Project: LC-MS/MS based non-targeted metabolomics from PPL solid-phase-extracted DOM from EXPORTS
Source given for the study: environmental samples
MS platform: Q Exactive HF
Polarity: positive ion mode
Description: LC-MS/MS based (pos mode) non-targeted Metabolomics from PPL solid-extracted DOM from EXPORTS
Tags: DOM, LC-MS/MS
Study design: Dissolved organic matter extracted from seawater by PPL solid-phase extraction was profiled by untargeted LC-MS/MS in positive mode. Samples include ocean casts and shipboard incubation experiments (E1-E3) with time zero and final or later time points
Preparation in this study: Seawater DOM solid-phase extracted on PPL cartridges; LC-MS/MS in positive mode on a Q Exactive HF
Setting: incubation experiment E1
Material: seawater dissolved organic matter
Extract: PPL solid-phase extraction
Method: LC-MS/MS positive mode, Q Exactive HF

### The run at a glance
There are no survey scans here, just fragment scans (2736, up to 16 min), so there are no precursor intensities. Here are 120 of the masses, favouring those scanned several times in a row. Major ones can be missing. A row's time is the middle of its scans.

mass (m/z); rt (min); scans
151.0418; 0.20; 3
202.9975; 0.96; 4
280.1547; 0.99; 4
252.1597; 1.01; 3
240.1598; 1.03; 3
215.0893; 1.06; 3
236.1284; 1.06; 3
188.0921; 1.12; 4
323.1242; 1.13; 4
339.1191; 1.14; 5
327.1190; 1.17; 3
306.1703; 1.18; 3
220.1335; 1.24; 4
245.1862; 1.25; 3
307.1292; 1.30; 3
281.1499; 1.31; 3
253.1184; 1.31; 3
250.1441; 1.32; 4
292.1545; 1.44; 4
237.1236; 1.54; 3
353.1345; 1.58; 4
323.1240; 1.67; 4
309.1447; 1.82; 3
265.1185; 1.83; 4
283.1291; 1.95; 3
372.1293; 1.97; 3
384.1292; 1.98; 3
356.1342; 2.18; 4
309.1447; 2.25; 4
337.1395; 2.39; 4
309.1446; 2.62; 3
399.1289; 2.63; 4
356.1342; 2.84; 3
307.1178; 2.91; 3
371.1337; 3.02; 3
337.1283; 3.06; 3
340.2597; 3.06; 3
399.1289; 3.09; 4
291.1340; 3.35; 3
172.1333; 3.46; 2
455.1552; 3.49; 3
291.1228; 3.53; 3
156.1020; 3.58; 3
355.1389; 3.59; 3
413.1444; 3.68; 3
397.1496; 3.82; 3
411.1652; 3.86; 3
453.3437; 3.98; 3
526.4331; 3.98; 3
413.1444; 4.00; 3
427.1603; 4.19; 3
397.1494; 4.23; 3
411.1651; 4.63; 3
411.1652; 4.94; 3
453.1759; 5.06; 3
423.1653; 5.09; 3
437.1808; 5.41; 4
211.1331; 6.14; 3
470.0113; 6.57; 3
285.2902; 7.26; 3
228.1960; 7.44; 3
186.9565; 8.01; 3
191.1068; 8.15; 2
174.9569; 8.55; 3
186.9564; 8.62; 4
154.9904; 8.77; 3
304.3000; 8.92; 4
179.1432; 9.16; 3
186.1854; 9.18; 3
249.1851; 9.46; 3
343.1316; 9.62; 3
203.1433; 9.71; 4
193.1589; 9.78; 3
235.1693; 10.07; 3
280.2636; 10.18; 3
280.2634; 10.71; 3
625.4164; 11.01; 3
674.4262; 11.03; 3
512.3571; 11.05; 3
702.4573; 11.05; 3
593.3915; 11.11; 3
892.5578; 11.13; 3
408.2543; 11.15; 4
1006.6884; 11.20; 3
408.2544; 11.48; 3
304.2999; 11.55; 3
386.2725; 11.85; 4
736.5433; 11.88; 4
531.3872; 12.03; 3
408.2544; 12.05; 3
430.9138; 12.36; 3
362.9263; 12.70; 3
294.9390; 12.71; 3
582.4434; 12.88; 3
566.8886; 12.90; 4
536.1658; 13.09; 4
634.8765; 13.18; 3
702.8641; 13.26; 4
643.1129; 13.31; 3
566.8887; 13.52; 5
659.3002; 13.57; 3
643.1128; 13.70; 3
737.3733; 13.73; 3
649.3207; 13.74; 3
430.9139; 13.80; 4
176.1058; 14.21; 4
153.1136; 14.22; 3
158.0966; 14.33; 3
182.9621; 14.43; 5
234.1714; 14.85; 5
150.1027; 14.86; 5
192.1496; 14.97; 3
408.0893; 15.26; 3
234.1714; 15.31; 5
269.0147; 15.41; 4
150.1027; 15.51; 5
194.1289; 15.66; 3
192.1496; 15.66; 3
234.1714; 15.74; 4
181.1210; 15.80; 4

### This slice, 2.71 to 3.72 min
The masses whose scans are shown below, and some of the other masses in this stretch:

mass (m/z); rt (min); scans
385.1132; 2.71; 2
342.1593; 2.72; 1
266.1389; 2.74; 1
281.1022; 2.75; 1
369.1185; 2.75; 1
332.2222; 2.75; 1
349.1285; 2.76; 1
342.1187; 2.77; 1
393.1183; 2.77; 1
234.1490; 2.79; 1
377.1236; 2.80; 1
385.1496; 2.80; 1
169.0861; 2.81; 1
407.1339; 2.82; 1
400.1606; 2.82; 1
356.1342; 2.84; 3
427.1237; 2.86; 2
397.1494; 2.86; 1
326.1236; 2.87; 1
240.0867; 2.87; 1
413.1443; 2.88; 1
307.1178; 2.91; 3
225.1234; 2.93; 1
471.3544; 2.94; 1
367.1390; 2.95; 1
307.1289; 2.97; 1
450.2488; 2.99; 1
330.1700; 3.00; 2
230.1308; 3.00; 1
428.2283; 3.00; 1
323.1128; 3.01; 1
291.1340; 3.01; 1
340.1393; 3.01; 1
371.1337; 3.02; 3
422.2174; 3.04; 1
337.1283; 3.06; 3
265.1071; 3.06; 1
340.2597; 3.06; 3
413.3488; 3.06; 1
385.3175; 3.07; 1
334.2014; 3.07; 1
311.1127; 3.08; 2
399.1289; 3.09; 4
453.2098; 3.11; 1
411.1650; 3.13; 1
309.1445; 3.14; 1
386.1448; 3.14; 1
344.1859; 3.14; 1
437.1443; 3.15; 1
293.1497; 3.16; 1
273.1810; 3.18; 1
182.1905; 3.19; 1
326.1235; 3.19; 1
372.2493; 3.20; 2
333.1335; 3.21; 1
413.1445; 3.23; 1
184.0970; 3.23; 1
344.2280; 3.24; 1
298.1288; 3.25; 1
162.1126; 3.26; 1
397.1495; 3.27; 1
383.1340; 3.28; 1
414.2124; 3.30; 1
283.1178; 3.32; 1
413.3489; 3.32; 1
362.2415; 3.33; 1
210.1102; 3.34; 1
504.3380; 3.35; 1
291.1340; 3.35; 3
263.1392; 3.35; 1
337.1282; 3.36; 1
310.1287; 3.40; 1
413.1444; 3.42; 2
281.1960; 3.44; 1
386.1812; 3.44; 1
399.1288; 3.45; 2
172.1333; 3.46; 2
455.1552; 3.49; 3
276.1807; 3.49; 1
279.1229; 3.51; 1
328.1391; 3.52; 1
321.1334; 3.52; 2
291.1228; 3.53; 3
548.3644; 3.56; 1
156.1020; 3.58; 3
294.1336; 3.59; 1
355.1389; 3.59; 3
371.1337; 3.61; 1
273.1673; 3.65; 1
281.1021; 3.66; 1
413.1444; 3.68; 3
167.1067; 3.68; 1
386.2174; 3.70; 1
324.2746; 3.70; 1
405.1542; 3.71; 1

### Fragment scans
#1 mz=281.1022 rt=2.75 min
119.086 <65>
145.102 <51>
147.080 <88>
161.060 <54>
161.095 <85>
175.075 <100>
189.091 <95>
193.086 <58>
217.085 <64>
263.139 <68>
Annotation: C14H17O6+; most likely C14H16O6 as [M+H]+. No structure assigned.
Assigned peaks: 193.086 C11H13O3+ (loss of C3H4O3); 175.075 C11H11O2+; 161.060 C10H9O2+; 147.080 C10H11O+; 145.102 C11H13+; 119.086 C9H11+
Candidates for C14H16O6 [M+H]+, with the chance of each: CC12COC(=O)C1(O)C1CC3(CC(=O)O1)C2=CCC3O (0.12); CC12OC3(C)C4C(=O)OC1C1(C)OC4(C)C3C(=O)OC21 (0.05); CC12OC3(C)C4OC(=O)C1C1(C)OC4(C)C3C(=O)OC21 (0.05); not listed (0.78)

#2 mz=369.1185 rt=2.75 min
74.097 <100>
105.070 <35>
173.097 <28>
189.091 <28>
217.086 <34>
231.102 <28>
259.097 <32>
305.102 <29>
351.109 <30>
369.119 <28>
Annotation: C17H21O9+; most likely C17H20O9 as [M+H]+. No structure assigned.
Assigned peaks: 369.119 precursor; 351.109 C17H19O8+ (loss of H2O); 305.102 C16H17O6+ (loss of CH2O2 + H2O); 259.097 C15H15O4+; 231.102 C14H15O3+; 217.086 C13H13O3+; 173.097 C12H13O+; 105.070 C8H9+

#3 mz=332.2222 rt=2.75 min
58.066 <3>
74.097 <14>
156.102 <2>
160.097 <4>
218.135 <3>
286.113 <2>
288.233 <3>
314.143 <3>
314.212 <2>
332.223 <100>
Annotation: Composition C20H30NO3+; not identified further.
Assigned peaks: 332.223 precursor; 314.212 C20H28NO2+ (loss of H2O); 288.233 C19H30NO+ (loss of CO2); 160.097 C7H14NO3+; 156.102 C8H14NO2+; 74.097 C4H12N+; 58.066 C3H8N+

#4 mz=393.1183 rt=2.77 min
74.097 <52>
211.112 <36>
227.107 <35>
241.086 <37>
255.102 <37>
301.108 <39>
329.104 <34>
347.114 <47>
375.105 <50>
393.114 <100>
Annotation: Best ion formula, uncertain: C19H21O9+. A better scan would help confirm this.
Assigned peaks: 347.114 C18H19O7+ (loss of CH2O2); 329.104 C18H17O6+ (loss of CH2O2 + H2O); 301.108 C17H17O5+ (loss of C2H4O4); 255.102 C16H15O3+; 227.107 C15H15O2+; 211.112 C15H15O+

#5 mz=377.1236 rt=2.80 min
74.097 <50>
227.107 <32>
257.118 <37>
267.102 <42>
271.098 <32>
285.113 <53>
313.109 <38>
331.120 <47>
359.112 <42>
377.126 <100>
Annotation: C19H21O8+; most likely C19H20O8 as [M+H]+. No structure assigned.
Assigned peaks: 377.126 precursor; 331.120 C18H19O6+ (loss of CH2O2); 313.109 C18H17O5+ (loss of CH2O2 + H2O); 285.113 C17H17O4+ (loss of C2H4O4); 271.098 C16H15O4+; 267.102 C17H15O3+; 257.118 C16H17O3+; 227.107 C15H15O2+

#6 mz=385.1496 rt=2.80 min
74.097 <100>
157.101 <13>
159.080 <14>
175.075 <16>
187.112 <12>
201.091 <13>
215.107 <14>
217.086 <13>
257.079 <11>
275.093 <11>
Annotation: C18H25O9+; most likely C18H24O9 as [M+H]+. No structure assigned.
Assigned peaks: 275.093 C15H15O5+; 215.107 C14H15O2+; 201.091 C13H13O2+; 187.112 C13H15O+; 175.075 C11H11O2+; 159.080 C11H11O+; 157.101 C12H13+

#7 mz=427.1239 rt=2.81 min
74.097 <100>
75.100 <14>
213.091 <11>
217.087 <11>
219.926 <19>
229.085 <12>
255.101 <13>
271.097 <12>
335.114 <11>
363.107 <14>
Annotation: Ranked ion formulas (unconfirmed): C20H19N4O7+, score 0.08. Low-mass fragments fit 74.097 C4H12N+.

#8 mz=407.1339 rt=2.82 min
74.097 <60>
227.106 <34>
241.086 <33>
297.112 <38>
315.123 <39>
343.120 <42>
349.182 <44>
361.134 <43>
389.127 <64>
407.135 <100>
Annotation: C20H23O9+; most likely C20H22O9 as [M+H]+. No structure assigned.
Assigned peaks: 407.135 precursor; 315.123 C18H19O5+ (loss of C2H4O4); 297.112 C18H17O4+; 241.086 C15H13O3+
Candidates for C20H22O9 [M+H]+, with the chance of each: CC1C(=O)OC2CC34C5CC6C(C)(C)CC7(O)C(=O)OC(OC3(C(=O)O5)C21O)C674 (0.31); CC1C(=O)OC23CCC4(C)C(=O)OCC45OC(C4=CC(=O)OC4O)(CC1C25C)O3 (0.14); CC1C(=O)OC2CC34C5CC(C(C)(C)C)C36C(=O)C(=O)OC6OC4(C(=O)O5)C21O (0.06); CC1=C2C(CC34C5OC(=O)C23OC2OC(=O)C(O)C24C(C(C)(C)C)C5O)OC1=O (0.05); not listed (0.44)

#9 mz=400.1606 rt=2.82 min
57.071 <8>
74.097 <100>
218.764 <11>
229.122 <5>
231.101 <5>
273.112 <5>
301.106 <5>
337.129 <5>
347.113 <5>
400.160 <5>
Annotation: Best ion formula, uncertain: C18H26NO9+.
Assigned peaks: 400.160 precursor; 347.113 C18H19O7+ (loss of 2 H2O + NH3); 337.129 C17H21O7+ (loss of CH5NO2); 273.112 C16H17O4+; 229.122 C15H17O2+; 74.097 C4H12N+; 57.071 C4H9+

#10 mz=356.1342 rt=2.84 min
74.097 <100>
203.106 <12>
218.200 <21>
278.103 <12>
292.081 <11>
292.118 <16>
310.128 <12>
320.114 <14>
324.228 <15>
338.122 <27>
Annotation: Best ion formula, uncertain: C16H22NO8+.
Assigned peaks: 320.114 C16H18NO6+ (loss of 2 H2O); 292.118 C15H18NO5+ (loss of CH2O2 + H2O); 278.103 C14H16NO5+ (loss of C2H6O3); 74.097 C4H12N+

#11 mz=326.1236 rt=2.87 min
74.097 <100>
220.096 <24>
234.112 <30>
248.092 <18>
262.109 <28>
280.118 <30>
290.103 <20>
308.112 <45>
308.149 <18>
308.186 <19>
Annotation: C15H20NO7+; most likely C15H19NO7 as [M+H]+. No structure assigned.
Assigned peaks: 290.103 C15H16NO5+ (loss of 2 H2O); 280.118 C14H18NO5+ (loss of CH2O2); 248.092 C13H14NO4+ (loss of C2H6O3); 74.097 C4H12N+

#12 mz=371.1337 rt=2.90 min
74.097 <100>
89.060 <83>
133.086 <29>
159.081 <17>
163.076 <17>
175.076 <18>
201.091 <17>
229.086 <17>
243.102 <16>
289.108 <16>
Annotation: C17H23O9+; most likely C17H22O9 as [M+H]+. No structure assigned.
Assigned peaks: 289.108 C16H17O5+; 243.102 C15H15O3+; 229.086 C14H13O3+; 201.091 C13H13O2+; 175.076 C11H11O2+; 163.076 C10H11O2+; 159.081 C11H11O+; 133.086 C6H13O3+; 89.060 C4H9O2+

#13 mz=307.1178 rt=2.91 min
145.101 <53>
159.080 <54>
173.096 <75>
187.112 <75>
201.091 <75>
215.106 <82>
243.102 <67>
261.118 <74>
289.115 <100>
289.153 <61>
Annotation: Losses from the precursor: CH2O2 + H2O to 243.102.

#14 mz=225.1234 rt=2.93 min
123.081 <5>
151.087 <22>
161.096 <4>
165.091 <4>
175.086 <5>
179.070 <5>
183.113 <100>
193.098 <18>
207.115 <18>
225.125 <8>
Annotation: C11H17N2O3+; most likely C11H16N2O3 as [M+H]+. No structure assigned.
Assigned peaks: 225.125 precursor; 193.098 C10H13N2O2+ (loss of CH4O); 183.113 C9H15N2O2+ (loss of C2H2O); 179.070 C10H11O3+ (loss of CH6N2); 175.086 C10H11N2O+; 151.087 C8H11N2O+ (loss of C3H6O2); 123.081 C8H11O+

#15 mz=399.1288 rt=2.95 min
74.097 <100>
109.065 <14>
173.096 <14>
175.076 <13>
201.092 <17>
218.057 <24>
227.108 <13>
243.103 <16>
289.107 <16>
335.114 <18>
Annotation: Best ion formula, uncertain: C18H23O10+. A better scan would help confirm this.
Assigned peaks: 335.114 C17H19O7+ (loss of CH2O2 + H2O); 289.107 C16H17O5+; 243.103 C15H15O3+; 227.108 C15H15O2+; 201.092 C13H13O2+; 175.076 C11H11O2+; 173.096 C12H13O+; 109.065 C7H9O+

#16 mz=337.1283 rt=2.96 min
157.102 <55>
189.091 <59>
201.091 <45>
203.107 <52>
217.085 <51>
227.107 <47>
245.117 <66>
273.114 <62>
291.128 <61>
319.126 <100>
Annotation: Low-mass fragments fit 157.102 C12H13+.

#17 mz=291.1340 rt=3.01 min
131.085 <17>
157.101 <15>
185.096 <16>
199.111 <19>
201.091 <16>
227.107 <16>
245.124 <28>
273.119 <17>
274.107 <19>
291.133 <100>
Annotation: Composition C15H19N2O4+; not identified further.
Assigned peaks: 291.133 precursor; 274.107 C15H16NO4+ (loss of NH3); 185.096 C13H13O+; 157.101 C12H13+; 131.085 C10H11+

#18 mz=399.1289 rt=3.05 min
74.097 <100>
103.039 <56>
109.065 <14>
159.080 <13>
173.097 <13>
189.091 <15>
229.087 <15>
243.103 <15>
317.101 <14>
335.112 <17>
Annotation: Best ion formula, uncertain: C18H23O10+. A better scan would help confirm this.
Assigned peaks: 243.103 C15H15O3+; 229.087 C14H13O3+; 189.091 C12H13O2+; 173.097 C12H13O+; 159.080 C11H11O+; 109.065 C7H9O+; 103.039 C4H7O3+

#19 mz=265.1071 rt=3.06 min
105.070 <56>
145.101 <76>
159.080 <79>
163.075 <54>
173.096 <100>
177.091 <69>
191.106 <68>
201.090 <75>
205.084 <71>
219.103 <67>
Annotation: Composition C14H17O5+; not identified further.
Assigned peaks: 219.103 C13H15O3+ (loss of CH2O2); 177.091 C11H13O2+ (loss of C3H4O3); 173.096 C12H13O+ (loss of C2H4O4); 159.080 C11H11O+; 145.101 C11H13+; 105.070 C8H9+

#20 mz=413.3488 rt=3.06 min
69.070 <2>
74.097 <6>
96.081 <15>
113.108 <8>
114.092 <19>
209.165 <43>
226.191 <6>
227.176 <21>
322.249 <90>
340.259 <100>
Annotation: Ranked ion formulas (unconfirmed): C22H45N4O3+, score 0.61. If right, neutral C22H44N4O3, [M+H]+. Assuming C22H45N4O3+: fragments: 340.259 C18H34N3O3+, 227.176 C12H23N2O2+, 226.191 C12H24N3O+, 209.165 C12H21N2O+, 114.092 C6H12NO+, 113.108 C6H13N2+, 96.081 C6H10N+, 74.097 C4H12N+.

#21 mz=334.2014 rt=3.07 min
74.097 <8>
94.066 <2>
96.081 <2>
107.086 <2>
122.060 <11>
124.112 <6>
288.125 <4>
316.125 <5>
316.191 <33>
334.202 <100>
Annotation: C19H28NO4+; most likely C19H27NO4 as [M+H]+. No structure assigned.
Assigned peaks: 334.202 precursor; 316.191 C19H26NO3+ (loss of H2O); 124.112 C8H14N+; 122.060 C7H8NO+; 107.086 C8H11+; 96.081 C6H10N+; 94.066 C6H8N+; 74.097 C4H12N+

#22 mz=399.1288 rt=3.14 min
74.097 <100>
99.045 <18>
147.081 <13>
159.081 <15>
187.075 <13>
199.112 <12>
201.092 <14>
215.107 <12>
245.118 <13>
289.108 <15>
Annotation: C18H23O10+; most likely C18H22O10 as [M+H]+. No structure assigned.
Assigned peaks: 289.108 C16H17O5+; 245.118 C15H17O3+; 215.107 C14H15O2+; 201.092 C13H13O2+; 199.112 C14H15O+; 187.075 C12H11O2+; 159.081 C11H11O+; 147.081 C10H11O+; 99.045 C5H7O2+

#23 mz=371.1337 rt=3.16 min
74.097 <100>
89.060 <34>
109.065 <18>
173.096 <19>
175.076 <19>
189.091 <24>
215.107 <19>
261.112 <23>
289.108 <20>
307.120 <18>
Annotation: C17H23O9+; most likely C17H22O9 as [M+H]+. No structure assigned.
Assigned peaks: 289.108 C16H17O5+; 215.107 C14H15O2+; 189.091 C12H13O2+; 175.076 C11H11O2+; 109.065 C7H9O+; 89.060 C4H9O2+

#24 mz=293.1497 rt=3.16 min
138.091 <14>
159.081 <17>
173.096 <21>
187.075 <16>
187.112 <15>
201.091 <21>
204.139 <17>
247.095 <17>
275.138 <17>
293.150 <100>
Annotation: Best ion formula, uncertain: C15H21N2O4+. A better scan would help confirm this.
Assigned peaks: 293.150 precursor; 204.139 C13H18NO+ (loss of C2H3NO3); 201.091 C13H13O2+ (loss of C2H8N2O2); 187.112 C13H15O+; 187.075 C12H11O2+; 173.096 C12H13O+; 159.081 C11H11O+; 138.091 C8H12NO+

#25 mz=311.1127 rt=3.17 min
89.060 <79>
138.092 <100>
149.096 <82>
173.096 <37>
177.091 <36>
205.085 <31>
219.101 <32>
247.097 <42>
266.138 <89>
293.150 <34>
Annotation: C15H19O7+; most likely C15H18O7 as [M+H]+. No structure assigned.
Assigned peaks: 247.097 C14H15O4+ (loss of CH2O2 + H2O); 177.091 C11H13O2+; 173.096 C12H13O+; 149.096 C10H13O+; 89.060 C4H9O2+

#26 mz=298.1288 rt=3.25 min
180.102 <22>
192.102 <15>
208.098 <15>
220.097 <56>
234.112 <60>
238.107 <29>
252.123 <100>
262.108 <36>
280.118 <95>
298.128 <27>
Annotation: C14H20NO6+; most likely C14H19NO6 as [M+H]+. No structure assigned.
Assigned peaks: 298.128 precursor; 280.118 C14H18NO5+ (loss of H2O); 262.108 C14H16NO4+ (loss of 2 H2O); 238.107 C12H16NO4+ (loss of C2H4O2); 234.112 C13H16NO3+ (loss of CH2O2 + H2O); 220.097 C12H14NO3+ (loss of C2H6O3); 208.098 C11H14NO3+ (loss of C3H6O3); 192.102 C11H14NO2+; 180.102 C10H14NO2+

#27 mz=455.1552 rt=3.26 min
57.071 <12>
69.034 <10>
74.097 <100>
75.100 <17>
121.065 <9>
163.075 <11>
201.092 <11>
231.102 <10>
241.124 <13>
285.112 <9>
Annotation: Best ion formula, uncertain: C21H27O11+. Another ion of the same compound would help confirm this. Some main peaks are unassigned, so the spectrum may be mixed.

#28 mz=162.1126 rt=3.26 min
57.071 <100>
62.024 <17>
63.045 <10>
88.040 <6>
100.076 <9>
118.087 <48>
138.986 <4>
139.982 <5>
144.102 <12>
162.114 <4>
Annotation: Composition C7H16NO3+; not identified further.
Assigned peaks: 162.114 precursor; 144.102 C7H14NO2+ (loss of H2O); 118.087 C5H12NO2+ (loss of C2H4O); 100.076 C5H10NO+ (loss of C2H6O2); 88.040 C3H6NO2+ (loss of C4H10O); 63.045 C2H7O2+ (loss of C5H9NO); 62.024 CH4NO2+; 57.071 C4H9+

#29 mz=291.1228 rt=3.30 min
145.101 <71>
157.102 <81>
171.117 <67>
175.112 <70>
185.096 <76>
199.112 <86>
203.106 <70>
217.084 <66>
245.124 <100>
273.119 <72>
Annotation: Composition C16H19O5+; not identified further. Another ion of the same compound would help confirm this.
Assigned peaks: 199.112 C14H15O+ (loss of C2H4O4); 185.096 C13H13O+; 175.112 C12H15O+; 171.117 C13H15+; 157.102 C12H13+; 145.101 C11H13+

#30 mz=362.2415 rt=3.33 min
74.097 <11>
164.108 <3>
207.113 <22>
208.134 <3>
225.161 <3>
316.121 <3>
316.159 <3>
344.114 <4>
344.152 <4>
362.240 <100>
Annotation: Low-mass fragments fit 164.108 C10H14NO+, 74.097 C4H12N+.

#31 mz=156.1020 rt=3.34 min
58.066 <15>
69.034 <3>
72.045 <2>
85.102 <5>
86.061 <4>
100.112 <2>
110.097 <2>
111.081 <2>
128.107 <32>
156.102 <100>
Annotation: Composition C8H14NO2+; not identified further.
Assigned peaks: 156.102 precursor; 128.107 C7H14NO+ (loss of CO); 111.081 C7H11O+ (loss of CH3NO); 110.097 C7H12N+ (loss of CH2O2); 100.112 C6H14N+ (loss of C2O2); 86.061 C4H8NO+ (loss of C4H6O); 85.102 C6H13+ (loss of C2HNO2); 72.045 C3H6NO+ (loss of C5H8O); 69.034 C4H5O+ (loss of C4H9NO); 58.066 C3H8N+ (loss of C5H6O2)

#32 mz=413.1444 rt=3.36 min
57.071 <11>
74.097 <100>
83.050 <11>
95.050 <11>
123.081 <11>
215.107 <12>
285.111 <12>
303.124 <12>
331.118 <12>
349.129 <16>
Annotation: Best ion formula, uncertain: C19H25O10+.
Assigned peaks: 349.129 C18H21O7+ (loss of CH2O2 + H2O); 331.118 C18H19O6+; 303.124 C17H19O5+; 215.107 C14H15O2+; 123.081 C8H11O+; 95.050 C6H7O+; 83.050 C5H7O+; 57.071 C4H9+

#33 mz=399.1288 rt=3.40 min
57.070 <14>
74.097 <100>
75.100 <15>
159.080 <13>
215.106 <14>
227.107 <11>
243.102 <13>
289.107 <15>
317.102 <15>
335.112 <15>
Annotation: C18H23O10+; most likely C18H22O10 as [M+H]+. No structure assigned.

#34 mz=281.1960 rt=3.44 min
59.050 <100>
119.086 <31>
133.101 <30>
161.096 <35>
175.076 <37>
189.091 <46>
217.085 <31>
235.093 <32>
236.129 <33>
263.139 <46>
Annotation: C13H29O6+; most likely C13H28O6 as [M+H]+. No structure assigned.

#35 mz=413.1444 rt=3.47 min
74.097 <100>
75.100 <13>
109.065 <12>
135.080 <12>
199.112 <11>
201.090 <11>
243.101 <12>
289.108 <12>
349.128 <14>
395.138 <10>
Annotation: Best ion formula, uncertain: C19H25O10+. Some main peaks are unassigned, so the spectrum may be mixed.

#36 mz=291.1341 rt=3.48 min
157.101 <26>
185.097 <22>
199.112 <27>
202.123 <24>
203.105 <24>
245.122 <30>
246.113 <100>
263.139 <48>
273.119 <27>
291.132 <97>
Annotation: Losses from the precursor: CO to 263.139, CH3NO to 246.113. Low-mass fragments fit 157.101 C12H13+.

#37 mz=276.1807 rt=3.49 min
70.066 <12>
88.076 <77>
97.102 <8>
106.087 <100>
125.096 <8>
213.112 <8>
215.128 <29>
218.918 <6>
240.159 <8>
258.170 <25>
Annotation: C13H26NO5+; most likely C13H25NO5 as [M+H]+. No structure assigned.
Assigned peaks: 258.170 C13H24NO4+ (loss of H2O); 240.159 C13H22NO3+ (loss of 2 H2O); 215.128 C11H19O4+ (loss of C2H7NO); 213.112 C11H17O4+; 125.096 C8H13O+; 106.087 C4H12NO2+; 97.102 C7H13+; 88.076 C4H10NO+; 70.066 C4H8N+
Candidates for C13H25NO5 [M+H]+, with the chance of each: O=C(O)CCCCCCCC(=O)OCCNCCO (in silico) (0.19); O=C(O)CCCCCCCC(=O)N(CCO)CCO (in silico) (0.05); not listed (0.76)

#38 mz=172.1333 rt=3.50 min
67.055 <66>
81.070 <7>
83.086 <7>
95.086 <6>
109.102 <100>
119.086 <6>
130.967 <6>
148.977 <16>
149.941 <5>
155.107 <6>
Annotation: C9H18NO2+; most likely C9H14O2 as [M+NH4]+. No structure assigned.
Assigned peaks: 155.107 C9H15O2+ (loss of NH3); 119.086 C9H11+ (loss of 2 H2O + NH3); 109.102 C8H13+ (loss of CH5NO2); 95.086 C7H11+ (loss of C2H7NO2); 83.086 C6H11+ (loss of C3H7NO2); 81.070 C6H9+ (loss of C3H9NO2); 67.055 C5H7+

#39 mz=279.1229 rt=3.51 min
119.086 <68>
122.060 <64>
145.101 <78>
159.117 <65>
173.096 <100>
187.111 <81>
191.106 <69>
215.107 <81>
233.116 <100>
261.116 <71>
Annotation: Composition C15H19O5+; not identified further.
Assigned peaks: 215.107 C14H15O2+ (loss of CH2O2 + H2O); 173.096 C12H13O+; 159.117 C12H15+; 145.101 C11H13+; 119.086 C9H11+

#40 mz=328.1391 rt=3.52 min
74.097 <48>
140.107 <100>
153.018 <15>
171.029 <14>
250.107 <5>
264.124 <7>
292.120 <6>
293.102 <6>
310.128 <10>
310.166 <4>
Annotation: Composition C15H22NO7+; not identified further.
Assigned peaks: 293.102 C15H17O6+ (loss of H2O + NH3); 264.124 C14H18NO4+ (loss of CH2O2 + H2O); 250.107 C13H16NO4+ (loss of C2H6O3); 171.029 C7H7O5+; 153.018 C7H5O4+; 140.107 C8H14NO+; 74.097 C4H12N+

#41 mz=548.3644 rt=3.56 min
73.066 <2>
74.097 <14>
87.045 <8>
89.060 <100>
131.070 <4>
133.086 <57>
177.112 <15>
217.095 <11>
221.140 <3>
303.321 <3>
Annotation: C24H54NO12+; most likely C24H50O12 as [M+NH4]+. No structure assigned.
Assigned peaks: 177.112 C8H17O4+; 133.086 C6H13O3+; 89.060 C4H9O2+; 87.045 C4H7O2+
Candidates for C24H50O12 [M+NH4]+, with the chance of each: CCOCCOCCOCCOCCOCCOCCOCCOCCOCCOCCOCCO (in silico) (0.13); not listed (0.87)

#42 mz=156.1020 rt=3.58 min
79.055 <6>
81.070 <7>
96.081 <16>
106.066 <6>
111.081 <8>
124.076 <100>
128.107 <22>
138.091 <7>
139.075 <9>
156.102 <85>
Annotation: Composition C8H14NO2+; not identified further.
Assigned peaks: 156.102 precursor; 139.075 C8H11O2+ (loss of NH3); 138.091 C8H12NO+ (loss of H2O); 128.107 C7H14NO+ (loss of CO); 124.076 C7H10NO+ (loss of CH4O); 111.081 C7H11O+ (loss of CH3NO); 106.066 C7H8N+; 96.081 C6H10N+ (loss of C2H4O2); 81.070 C6H9+ (loss of C2H5NO2); 79.055 C6H7+ (loss of C2H7NO2)

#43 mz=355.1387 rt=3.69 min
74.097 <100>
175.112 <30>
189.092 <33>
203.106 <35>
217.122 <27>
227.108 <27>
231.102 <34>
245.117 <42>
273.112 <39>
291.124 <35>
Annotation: C17H23O8+; most likely C17H22O8 as [M+H]+. No structure assigned.
Assigned peaks: 291.124 C16H19O5+ (loss of CH2O2 + H2O); 273.112 C16H17O4+; 245.117 C15H17O3+; 231.102 C14H15O3+; 227.108 C15H15O2+; 217.122 C14H17O2+; 203.106 C13H15O2+; 189.092 C12H13O2+; 175.112 C12H15O+

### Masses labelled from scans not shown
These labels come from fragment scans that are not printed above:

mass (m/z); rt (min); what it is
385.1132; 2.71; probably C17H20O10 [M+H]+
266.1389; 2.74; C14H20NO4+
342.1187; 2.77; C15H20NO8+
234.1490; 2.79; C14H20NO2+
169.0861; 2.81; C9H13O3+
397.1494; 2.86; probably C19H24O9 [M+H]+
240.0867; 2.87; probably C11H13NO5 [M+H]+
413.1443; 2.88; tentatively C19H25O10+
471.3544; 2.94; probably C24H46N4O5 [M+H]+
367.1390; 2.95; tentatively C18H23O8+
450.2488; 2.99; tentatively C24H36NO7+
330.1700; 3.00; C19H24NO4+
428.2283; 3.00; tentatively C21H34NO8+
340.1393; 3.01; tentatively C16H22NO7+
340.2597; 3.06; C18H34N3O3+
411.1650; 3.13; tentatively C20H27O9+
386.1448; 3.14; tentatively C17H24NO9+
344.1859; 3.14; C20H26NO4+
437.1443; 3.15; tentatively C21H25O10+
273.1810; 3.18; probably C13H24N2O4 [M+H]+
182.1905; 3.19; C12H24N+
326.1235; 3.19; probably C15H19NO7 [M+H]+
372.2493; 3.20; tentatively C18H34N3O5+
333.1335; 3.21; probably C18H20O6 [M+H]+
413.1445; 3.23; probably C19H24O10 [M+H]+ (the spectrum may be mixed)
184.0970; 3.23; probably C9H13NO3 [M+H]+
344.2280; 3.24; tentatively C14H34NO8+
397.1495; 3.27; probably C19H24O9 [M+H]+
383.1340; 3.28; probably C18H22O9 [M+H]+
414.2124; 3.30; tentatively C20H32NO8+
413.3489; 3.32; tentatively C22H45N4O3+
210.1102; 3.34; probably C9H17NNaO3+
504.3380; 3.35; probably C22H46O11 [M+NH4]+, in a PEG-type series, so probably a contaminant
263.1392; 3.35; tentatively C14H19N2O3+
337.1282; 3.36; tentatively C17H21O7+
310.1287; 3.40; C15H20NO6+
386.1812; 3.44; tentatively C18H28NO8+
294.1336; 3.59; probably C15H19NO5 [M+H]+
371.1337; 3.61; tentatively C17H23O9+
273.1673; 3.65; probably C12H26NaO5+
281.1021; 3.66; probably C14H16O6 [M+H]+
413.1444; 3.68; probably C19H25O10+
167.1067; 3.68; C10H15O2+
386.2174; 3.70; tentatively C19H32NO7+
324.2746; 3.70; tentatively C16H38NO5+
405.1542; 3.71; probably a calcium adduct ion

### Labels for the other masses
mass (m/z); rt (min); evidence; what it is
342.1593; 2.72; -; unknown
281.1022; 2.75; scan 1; probably C14H16O6 [M+H]+
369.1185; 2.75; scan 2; probably C17H20O9 [M+H]+
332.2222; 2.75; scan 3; C20H30NO3+
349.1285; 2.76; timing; probably [M+H-2H2O]+ of the molecule that gives 385.1496 (C18H24O9)
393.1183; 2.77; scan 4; tentatively C19H21O9+
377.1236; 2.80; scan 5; probably C19H20O8 [M+H]+
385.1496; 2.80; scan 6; probably C18H24O9 [M+H]+
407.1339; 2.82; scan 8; probably C20H22O9 [M+H]+
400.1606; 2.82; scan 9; tentatively C18H26NO9+
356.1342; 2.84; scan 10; tentatively C16H22NO8+
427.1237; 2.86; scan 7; unknown
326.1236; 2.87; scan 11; probably C15H19NO7 [M+H]+
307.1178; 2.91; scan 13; unknown
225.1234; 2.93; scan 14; probably C11H16N2O3 [M+H]+
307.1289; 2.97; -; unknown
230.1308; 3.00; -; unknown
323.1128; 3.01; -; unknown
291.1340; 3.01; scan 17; C15H19N2O4+
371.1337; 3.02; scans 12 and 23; probably C17H22O9 [M+H]+
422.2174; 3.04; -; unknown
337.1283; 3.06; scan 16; unknown
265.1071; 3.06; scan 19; C14H17O5+
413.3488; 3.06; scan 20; unknown
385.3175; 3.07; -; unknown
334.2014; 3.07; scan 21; probably C19H27NO4 [M+H]+
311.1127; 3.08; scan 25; probably C15H18O7 [M+H]+
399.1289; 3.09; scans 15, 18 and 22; probably C18H22O10 [M+H]+
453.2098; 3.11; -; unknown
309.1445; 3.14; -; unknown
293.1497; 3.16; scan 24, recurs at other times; tentatively C15H21N2O4+ (perhaps background, or a peak's tail)
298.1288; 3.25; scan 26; probably C14H19NO6 [M+H]+
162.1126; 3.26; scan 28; C7H16NO3+
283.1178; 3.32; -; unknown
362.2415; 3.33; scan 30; unknown
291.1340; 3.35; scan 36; unknown
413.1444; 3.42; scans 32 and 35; tentatively C19H25O10+
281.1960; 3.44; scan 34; probably C13H28O6 [M+H]+
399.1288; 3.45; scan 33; probably C18H22O10 [M+H]+
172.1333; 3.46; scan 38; probably C9H14O2 [M+NH4]+
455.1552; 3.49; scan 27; tentatively C21H27O11+ (the spectrum may be mixed)
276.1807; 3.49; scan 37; probably C13H25NO5 [M+H]+
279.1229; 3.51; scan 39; C15H19O5+
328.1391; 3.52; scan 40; C15H22NO7+
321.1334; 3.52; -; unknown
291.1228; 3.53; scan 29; probably C16H19O5+
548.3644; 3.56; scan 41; probably C24H50O12 [M+NH4]+, in a PEG-type series, so probably a contaminant
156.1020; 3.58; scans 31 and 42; C8H14NO2+
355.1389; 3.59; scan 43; probably C17H22O8 [M+H]+

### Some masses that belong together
- At 2.80 min, 2 masses probably come from one molecule, C18H24O9: 385.1496 [M+H]+ and 349.1285 [M+H-2H2O]+.